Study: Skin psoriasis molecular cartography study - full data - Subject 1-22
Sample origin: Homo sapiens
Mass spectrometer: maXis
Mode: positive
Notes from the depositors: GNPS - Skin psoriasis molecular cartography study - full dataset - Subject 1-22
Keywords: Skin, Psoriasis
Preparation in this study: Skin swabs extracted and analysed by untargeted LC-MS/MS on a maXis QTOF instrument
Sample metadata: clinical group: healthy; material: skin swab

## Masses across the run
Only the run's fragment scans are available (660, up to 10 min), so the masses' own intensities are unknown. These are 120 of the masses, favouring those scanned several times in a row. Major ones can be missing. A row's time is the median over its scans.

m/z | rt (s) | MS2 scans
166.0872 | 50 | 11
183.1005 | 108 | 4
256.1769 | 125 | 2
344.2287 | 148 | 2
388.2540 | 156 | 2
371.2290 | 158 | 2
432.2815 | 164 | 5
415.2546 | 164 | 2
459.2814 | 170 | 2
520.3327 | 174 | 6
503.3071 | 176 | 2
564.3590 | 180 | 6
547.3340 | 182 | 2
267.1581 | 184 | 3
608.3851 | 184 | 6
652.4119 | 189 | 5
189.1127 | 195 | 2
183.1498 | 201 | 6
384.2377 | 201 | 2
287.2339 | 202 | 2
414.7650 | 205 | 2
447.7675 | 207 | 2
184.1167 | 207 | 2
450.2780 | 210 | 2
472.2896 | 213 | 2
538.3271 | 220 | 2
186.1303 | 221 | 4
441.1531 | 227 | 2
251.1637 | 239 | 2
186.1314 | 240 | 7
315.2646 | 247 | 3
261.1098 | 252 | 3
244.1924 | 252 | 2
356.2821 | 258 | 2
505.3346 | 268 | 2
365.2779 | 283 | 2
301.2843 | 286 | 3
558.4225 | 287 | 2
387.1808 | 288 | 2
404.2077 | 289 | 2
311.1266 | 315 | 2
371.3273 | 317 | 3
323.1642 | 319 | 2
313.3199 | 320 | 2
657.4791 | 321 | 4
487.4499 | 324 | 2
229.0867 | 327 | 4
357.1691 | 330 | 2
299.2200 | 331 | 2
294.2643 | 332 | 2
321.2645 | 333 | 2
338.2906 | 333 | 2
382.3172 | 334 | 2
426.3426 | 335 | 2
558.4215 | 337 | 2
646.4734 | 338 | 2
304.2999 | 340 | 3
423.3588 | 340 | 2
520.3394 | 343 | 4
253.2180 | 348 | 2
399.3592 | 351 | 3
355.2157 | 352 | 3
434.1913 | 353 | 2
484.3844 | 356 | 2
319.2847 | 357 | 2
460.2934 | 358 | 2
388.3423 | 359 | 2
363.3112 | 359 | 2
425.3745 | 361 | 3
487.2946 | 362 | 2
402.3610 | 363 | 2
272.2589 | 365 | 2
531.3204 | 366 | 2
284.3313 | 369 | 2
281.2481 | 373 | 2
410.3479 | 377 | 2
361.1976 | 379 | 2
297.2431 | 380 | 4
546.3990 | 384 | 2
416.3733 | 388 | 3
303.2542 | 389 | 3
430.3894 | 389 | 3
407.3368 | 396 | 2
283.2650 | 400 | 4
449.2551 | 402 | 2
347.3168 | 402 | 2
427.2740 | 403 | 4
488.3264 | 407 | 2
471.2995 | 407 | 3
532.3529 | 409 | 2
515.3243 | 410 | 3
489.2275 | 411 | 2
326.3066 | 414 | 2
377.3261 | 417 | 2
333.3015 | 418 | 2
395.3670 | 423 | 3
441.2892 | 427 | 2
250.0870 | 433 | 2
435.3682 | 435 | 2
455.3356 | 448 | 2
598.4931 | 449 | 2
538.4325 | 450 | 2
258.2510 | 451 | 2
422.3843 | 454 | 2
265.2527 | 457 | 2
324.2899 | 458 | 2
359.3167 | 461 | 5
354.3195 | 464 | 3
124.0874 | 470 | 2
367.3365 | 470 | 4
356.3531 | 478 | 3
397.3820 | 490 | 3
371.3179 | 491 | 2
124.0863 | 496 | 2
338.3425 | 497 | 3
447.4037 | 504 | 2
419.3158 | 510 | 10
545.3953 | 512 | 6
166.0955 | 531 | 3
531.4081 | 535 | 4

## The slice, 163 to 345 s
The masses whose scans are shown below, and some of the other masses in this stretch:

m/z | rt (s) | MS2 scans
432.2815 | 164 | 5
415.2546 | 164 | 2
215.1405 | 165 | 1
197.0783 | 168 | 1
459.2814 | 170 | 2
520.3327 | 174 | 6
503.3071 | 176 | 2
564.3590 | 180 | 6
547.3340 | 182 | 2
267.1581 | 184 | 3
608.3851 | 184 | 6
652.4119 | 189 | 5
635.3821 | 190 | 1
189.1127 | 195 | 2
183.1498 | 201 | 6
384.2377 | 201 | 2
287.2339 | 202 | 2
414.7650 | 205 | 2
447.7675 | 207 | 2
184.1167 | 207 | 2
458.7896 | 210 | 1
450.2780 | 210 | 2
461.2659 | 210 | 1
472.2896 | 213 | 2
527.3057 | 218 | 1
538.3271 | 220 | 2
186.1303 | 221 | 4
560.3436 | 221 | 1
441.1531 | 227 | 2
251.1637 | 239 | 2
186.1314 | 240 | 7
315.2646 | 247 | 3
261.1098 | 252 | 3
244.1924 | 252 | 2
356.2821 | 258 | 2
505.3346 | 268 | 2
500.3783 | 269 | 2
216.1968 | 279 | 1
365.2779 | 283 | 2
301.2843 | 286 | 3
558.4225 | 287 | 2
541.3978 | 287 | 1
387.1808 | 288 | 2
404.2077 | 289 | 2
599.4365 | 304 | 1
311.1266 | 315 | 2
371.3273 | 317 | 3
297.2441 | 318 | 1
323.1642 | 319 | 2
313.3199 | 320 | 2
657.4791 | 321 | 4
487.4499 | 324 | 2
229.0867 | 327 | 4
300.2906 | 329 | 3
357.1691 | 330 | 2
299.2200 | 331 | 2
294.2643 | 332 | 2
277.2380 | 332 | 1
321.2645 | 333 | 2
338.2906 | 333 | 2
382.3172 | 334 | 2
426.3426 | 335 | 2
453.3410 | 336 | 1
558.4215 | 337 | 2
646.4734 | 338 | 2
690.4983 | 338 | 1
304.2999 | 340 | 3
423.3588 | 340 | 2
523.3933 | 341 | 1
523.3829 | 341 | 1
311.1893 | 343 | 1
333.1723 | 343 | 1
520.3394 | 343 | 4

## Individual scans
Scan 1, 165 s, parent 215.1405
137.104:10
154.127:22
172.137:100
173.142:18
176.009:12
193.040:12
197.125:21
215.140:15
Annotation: Ion formula probably C10H19N2O3+. This scan alone may not settle the call. Some main peaks are unassigned, so the spectrum may be mixed.

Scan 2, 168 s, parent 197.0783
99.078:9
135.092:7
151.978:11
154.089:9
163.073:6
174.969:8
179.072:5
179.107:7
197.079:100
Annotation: Ion formula probably C8H14NaO4+. This scan alone may not settle the call.

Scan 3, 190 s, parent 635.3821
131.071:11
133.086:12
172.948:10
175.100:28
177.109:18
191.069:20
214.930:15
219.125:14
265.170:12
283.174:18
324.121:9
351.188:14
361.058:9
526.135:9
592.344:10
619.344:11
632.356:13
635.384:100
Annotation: Ion formula probably C28H59O15+. This scan alone may not settle the call.

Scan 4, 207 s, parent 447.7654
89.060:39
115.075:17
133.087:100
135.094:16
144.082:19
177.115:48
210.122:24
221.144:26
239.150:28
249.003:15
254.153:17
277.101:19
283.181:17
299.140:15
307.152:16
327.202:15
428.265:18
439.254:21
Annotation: Low-mass fragments fit 144.082 C10H10N+, 89.060 C4H9O2+. No confident formula. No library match.

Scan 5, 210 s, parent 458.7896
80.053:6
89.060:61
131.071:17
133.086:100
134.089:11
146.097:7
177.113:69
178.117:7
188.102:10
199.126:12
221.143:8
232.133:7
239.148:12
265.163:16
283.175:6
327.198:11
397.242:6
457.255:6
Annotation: Low-mass fragments fit 146.097 C10H12N+, 133.086 C6H13O3+, 89.060 C4H9O2+. No confident formula. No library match.

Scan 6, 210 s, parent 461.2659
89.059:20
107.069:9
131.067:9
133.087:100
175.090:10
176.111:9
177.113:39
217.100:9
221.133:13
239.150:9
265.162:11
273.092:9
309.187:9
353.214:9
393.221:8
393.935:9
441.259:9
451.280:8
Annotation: Low-mass fragments fit 107.069 C4H11O3+, 89.059 C4H9O2+. No confident formula. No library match.

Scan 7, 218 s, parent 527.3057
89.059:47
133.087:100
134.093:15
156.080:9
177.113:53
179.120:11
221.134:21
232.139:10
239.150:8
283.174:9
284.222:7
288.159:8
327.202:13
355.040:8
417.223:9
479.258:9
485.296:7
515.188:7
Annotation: C24H47O12+; most likely C24H46O12 as [M+H]+. No structure assigned.
Possible structures for C24H46O12 [M+H]+ (probability): C#COCCOCCOCCOCCOCCOCCOCCOCCOCCOCCOCCO (15%); not listed (85%)

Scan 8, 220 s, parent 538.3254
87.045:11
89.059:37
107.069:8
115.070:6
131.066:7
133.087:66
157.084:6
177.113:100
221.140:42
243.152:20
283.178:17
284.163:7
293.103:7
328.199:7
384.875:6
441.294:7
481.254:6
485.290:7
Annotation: Low-mass fragments fit 107.069 C4H11O3+, 89.059 C4H9O2+, 87.045 C4H7O2+. No confident formula. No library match.

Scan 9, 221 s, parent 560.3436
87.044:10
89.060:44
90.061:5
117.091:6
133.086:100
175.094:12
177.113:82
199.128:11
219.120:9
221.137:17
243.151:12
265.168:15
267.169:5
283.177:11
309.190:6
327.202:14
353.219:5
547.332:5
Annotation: Low-mass fragments fit 89.060 C4H9O2+, 87.044 C4H7O2+. No confident formula. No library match.

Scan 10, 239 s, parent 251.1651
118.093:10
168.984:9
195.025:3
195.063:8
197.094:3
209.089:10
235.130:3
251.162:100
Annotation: Ion formula probably C15H23O3+. This scan alone may not settle the call.

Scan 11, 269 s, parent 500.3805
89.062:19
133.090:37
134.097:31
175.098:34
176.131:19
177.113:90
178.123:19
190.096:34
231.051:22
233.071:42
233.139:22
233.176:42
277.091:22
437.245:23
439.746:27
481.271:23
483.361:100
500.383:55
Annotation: Ion formula C24H54NO9+; adduct and structure open. This scan alone may not settle the call.

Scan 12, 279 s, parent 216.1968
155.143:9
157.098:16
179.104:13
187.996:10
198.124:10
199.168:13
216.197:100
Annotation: Ion formula C12H26NO2+; adduct and structure open. This scan alone may not settle the call.

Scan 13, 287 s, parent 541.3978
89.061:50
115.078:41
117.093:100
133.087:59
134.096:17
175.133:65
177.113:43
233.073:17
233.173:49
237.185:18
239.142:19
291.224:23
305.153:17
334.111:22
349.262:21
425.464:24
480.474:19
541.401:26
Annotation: Ion formula probably C27H57O10+. This scan alone may not settle the call. Some main peaks are unassigned, so the spectrum may be mixed.

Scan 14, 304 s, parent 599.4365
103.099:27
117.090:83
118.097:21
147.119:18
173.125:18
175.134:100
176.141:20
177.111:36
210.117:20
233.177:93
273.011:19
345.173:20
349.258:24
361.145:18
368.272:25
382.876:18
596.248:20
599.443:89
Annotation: Low-mass fragments fit 118.097 C4H12N3O+. No confident formula. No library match.

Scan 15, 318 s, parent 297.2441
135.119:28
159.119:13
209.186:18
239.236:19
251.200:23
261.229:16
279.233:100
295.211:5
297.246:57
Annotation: Losses from the precursor: H2O to 279.233. Candidate ion formulas, none certain: C18H33O3+, score 0.84. The first would be C18H32O3 as [M+H]+. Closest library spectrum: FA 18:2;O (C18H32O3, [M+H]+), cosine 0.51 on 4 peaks; too weak to name it.

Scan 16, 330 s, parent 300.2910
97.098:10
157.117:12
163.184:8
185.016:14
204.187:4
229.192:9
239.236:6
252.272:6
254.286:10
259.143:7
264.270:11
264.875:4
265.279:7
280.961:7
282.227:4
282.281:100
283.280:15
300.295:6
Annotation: Losses from the precursor: H2O to 282.281, 2 H2O to 264.270. C18H38NO2+; most likely C18H37NO2 as [M+H]+. No structure assigned.

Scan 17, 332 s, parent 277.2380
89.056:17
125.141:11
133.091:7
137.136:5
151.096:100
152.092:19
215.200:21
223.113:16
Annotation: [M+H]+ of C15H32O4; best candidate, uncertain: 2-[2-(2-nonoxyethoxy)ethoxy]ethanol, CCCCCCCCCOCCOCCOCCO. This scan alone may not settle the call.
Possible structures for C15H32O4 [M+H]+ (probability): 2-[2-(2-nonoxyethoxy)ethoxy]ethanol, CCCCCCCCCOCCOCCOCCO (59%); 2-[2-[2-(2-methyloctoxy)ethoxy]ethoxy]ethanol, CCCCCCC(C)COCCOCCOCCO (3%); not listed (38%)

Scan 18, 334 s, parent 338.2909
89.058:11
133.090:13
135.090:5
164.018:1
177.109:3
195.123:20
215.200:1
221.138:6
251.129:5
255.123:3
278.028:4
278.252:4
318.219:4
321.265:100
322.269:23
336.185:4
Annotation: Losses from the precursor: NH3 to 321.265. Ion formula probably C17H40NO5+. Another ion of the same compound would help confirm this.

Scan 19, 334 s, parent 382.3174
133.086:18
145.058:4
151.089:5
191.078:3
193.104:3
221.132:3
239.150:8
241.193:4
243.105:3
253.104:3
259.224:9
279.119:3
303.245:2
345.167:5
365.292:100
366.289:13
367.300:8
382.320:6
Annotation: Losses from the precursor: NH3 to 365.292. No confident formula. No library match.

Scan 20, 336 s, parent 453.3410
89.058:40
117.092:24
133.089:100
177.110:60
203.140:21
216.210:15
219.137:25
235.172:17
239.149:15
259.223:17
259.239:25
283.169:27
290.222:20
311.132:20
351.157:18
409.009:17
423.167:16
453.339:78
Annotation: Peaks explained: 239.149 C10H23O6+, 219.137 C14H19O2+, 117.092 C6H13O2+, 89.058 C4H9O2+. Ion formula probably C23H49O8+. Some main peaks are unassigned, so the spectrum may be mixed.

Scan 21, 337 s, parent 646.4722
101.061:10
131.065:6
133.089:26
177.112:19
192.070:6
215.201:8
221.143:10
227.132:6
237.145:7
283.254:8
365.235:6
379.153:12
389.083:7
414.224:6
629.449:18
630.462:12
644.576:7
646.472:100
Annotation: Losses from the precursor: NH3 to 629.449. Ion formula probably C31H68NO12+.

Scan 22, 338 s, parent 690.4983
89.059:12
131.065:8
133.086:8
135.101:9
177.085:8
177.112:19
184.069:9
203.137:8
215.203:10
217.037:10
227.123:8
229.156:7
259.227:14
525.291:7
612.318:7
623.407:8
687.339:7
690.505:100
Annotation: Low-mass fragments fit 135.101 C6H15O3+, 89.059 C4H9O2+. No confident formula. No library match.

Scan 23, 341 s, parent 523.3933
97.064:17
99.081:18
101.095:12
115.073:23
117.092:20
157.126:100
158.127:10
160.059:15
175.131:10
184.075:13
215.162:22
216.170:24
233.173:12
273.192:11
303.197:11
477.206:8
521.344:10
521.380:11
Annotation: Low-mass fragments fit 117.092 C6H13O2+, 99.081 C6H11O+. No confident formula. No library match.

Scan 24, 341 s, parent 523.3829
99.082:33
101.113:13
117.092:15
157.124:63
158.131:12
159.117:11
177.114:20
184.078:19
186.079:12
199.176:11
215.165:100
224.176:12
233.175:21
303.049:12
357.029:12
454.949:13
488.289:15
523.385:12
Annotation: Fragment formulas: 233.175 C12H25O4+, 215.165 C12H23O3+, 159.117 C12H15+, 117.092 C6H13O2+. Ion formula probably C27H55O9+.

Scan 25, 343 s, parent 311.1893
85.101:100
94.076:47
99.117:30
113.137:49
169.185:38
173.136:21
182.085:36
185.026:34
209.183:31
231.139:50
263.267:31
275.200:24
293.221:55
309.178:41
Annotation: Fragment formulas: 173.136 C10H21S+, 99.117 C7H15+, 85.101 C6H13+. [M+H]+ of C14H30O5S; a weak lead is C12-ae1s (tentative), CCCCCCCCCCCCOCCOS(=O)(=O)O or something close to it. Some main peaks are unassigned, so the spectrum may be mixed.

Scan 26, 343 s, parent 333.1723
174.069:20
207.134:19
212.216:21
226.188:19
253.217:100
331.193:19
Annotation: Elutes with scan 25, and together they fit one molecule, C14H30O5S, as [M+H]+ there and [M+Na]+ here. So this ion is probably C14H30NaO5S+.

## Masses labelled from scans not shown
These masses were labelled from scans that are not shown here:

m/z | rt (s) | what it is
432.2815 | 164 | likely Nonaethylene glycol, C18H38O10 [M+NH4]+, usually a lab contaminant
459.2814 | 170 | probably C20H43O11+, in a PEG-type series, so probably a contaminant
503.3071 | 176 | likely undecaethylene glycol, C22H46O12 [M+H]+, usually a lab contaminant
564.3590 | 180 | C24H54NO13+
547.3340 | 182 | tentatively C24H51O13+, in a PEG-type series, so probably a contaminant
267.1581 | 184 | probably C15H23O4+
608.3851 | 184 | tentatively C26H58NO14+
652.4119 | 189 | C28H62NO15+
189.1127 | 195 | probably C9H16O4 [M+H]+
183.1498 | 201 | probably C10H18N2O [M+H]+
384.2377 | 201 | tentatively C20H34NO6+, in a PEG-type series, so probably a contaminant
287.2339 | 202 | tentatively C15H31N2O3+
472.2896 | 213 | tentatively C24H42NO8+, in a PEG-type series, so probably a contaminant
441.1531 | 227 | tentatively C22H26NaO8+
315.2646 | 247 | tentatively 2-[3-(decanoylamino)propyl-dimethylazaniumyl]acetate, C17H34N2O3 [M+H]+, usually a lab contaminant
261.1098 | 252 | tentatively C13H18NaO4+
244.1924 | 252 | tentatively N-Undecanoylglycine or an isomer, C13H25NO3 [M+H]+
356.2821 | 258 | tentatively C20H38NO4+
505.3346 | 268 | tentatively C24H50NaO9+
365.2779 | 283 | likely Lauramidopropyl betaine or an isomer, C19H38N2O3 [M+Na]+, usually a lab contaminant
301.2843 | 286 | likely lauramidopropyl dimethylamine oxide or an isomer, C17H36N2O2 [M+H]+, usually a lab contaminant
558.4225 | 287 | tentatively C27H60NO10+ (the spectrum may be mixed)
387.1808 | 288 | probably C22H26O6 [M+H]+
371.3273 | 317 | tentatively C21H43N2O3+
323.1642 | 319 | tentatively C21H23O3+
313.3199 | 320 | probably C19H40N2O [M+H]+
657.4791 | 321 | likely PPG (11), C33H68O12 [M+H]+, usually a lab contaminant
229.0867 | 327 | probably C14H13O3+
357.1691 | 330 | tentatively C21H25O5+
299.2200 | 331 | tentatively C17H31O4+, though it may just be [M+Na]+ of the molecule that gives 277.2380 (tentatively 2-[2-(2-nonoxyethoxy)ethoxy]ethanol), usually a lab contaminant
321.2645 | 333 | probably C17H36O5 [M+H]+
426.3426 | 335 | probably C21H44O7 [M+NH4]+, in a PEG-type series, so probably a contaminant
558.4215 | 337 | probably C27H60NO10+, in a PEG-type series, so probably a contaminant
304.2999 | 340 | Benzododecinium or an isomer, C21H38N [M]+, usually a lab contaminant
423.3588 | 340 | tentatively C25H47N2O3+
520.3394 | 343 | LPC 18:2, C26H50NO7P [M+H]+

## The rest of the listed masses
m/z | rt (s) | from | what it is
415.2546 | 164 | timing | probably [M+H]+ of the molecule that gives 432.2815 (likely Nonaethylene glycol), usually a lab contaminant
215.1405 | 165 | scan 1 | tentatively C10H19N2O3+ (the spectrum may be mixed)
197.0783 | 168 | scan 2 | tentatively C8H14NaO4+
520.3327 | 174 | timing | probably [M+NH4]+ of the molecule that gives 503.3071 (likely undecaethylene glycol), usually a lab contaminant
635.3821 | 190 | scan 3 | tentatively C28H59O15+
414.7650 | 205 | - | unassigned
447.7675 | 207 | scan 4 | unassigned
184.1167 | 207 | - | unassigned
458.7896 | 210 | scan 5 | unassigned
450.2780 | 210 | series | likely a PEG-type polymer or detergent, in a series with steps of C2H4O
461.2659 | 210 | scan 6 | unassigned
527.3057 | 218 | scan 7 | probably C24H46O12 [M+H]+
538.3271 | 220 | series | likely a PEG-type polymer or detergent, in a series with steps of C2H4O
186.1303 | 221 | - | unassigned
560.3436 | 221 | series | likely a PEG-type polymer or detergent, in a series with steps of C2H4O
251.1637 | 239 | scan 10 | tentatively C15H23O3+
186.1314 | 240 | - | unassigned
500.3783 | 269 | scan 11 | probably C24H54NO9+
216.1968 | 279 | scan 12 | probably C12H26NO2+
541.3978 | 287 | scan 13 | tentatively C27H57O10+ (the spectrum may be mixed)
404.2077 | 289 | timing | probably [M+NH4]+ of the molecule that gives 387.1808 (C22H26O6)
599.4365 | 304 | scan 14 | unassigned
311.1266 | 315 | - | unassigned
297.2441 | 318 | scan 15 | unassigned
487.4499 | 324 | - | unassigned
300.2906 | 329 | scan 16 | probably C18H37NO2 [M+H]+
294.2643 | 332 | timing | probably [M+NH4]+ of the molecule that gives 277.2380 (tentatively 2-[2-(2-nonoxyethoxy)ethoxy]ethanol), usually a lab contaminant
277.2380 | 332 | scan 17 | tentatively 2-[2-(2-nonoxyethoxy)ethoxy]ethanol, C15H32O4 [M+H]+, usually a lab contaminant
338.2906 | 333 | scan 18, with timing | probably [M+NH4]+ of the molecule that gives 321.2645 (C17H36O5)
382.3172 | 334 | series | likely a PEG-type polymer or detergent, in a series with steps of C2H4O
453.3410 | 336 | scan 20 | tentatively C23H49O8+ (the spectrum may be mixed)
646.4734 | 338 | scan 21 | tentatively C31H68NO12+, in a PEG-type series, so probably a contaminant
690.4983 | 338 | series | likely a PEG-type polymer or detergent, in a series with steps of C2H4O
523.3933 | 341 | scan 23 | unassigned
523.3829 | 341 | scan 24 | tentatively C27H55O9+
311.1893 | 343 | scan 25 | tentatively C12-ae1s (tentative) or an isomer, C14H30O5S [M+H]+ (the spectrum may be mixed), usually a lab contaminant
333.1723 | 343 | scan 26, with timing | probably [M+Na]+ of the molecule that gives 311.1893 (tentatively C12-ae1s (tentative) or an isomer), usually a lab contaminant

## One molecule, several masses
- At 164 s, 2 masses probably come from one molecule, likely Nonaethylene glycol (C18H38O10), usually a lab contaminant: 432.2815 [M+NH4]+ and 415.2546 [M+H]+.
- At 176 s, 2 masses probably come from one molecule, likely undecaethylene glycol (C22H46O12), usually a lab contaminant: 503.3071 [M+H]+ and 520.3327 [M+NH4]+.
- At 288 s, 2 masses probably come from one molecule, C22H26O6: 387.1808 [M+H]+ and 404.2077 [M+NH4]+.
- At 332 s, 2 masses probably come from one molecule, tentatively 2-[2-(2-nonoxyethoxy)ethoxy]ethanol (C15H32O4), usually a lab contaminant: 277.2380 [M+H]+ and 294.2643 [M+NH4]+.
- At 333 s, 2 masses probably come from one molecule, C17H36O5: 321.2645 [M+H]+ and 338.2906 [M+NH4]+.
- At 343 s, 2 masses probably come from one molecule, tentatively C12-ae1s (tentative) or an isomer (C14H30O5S), usually a lab contaminant: 311.1893 [M+H]+ and 333.1723 [M+Na]+.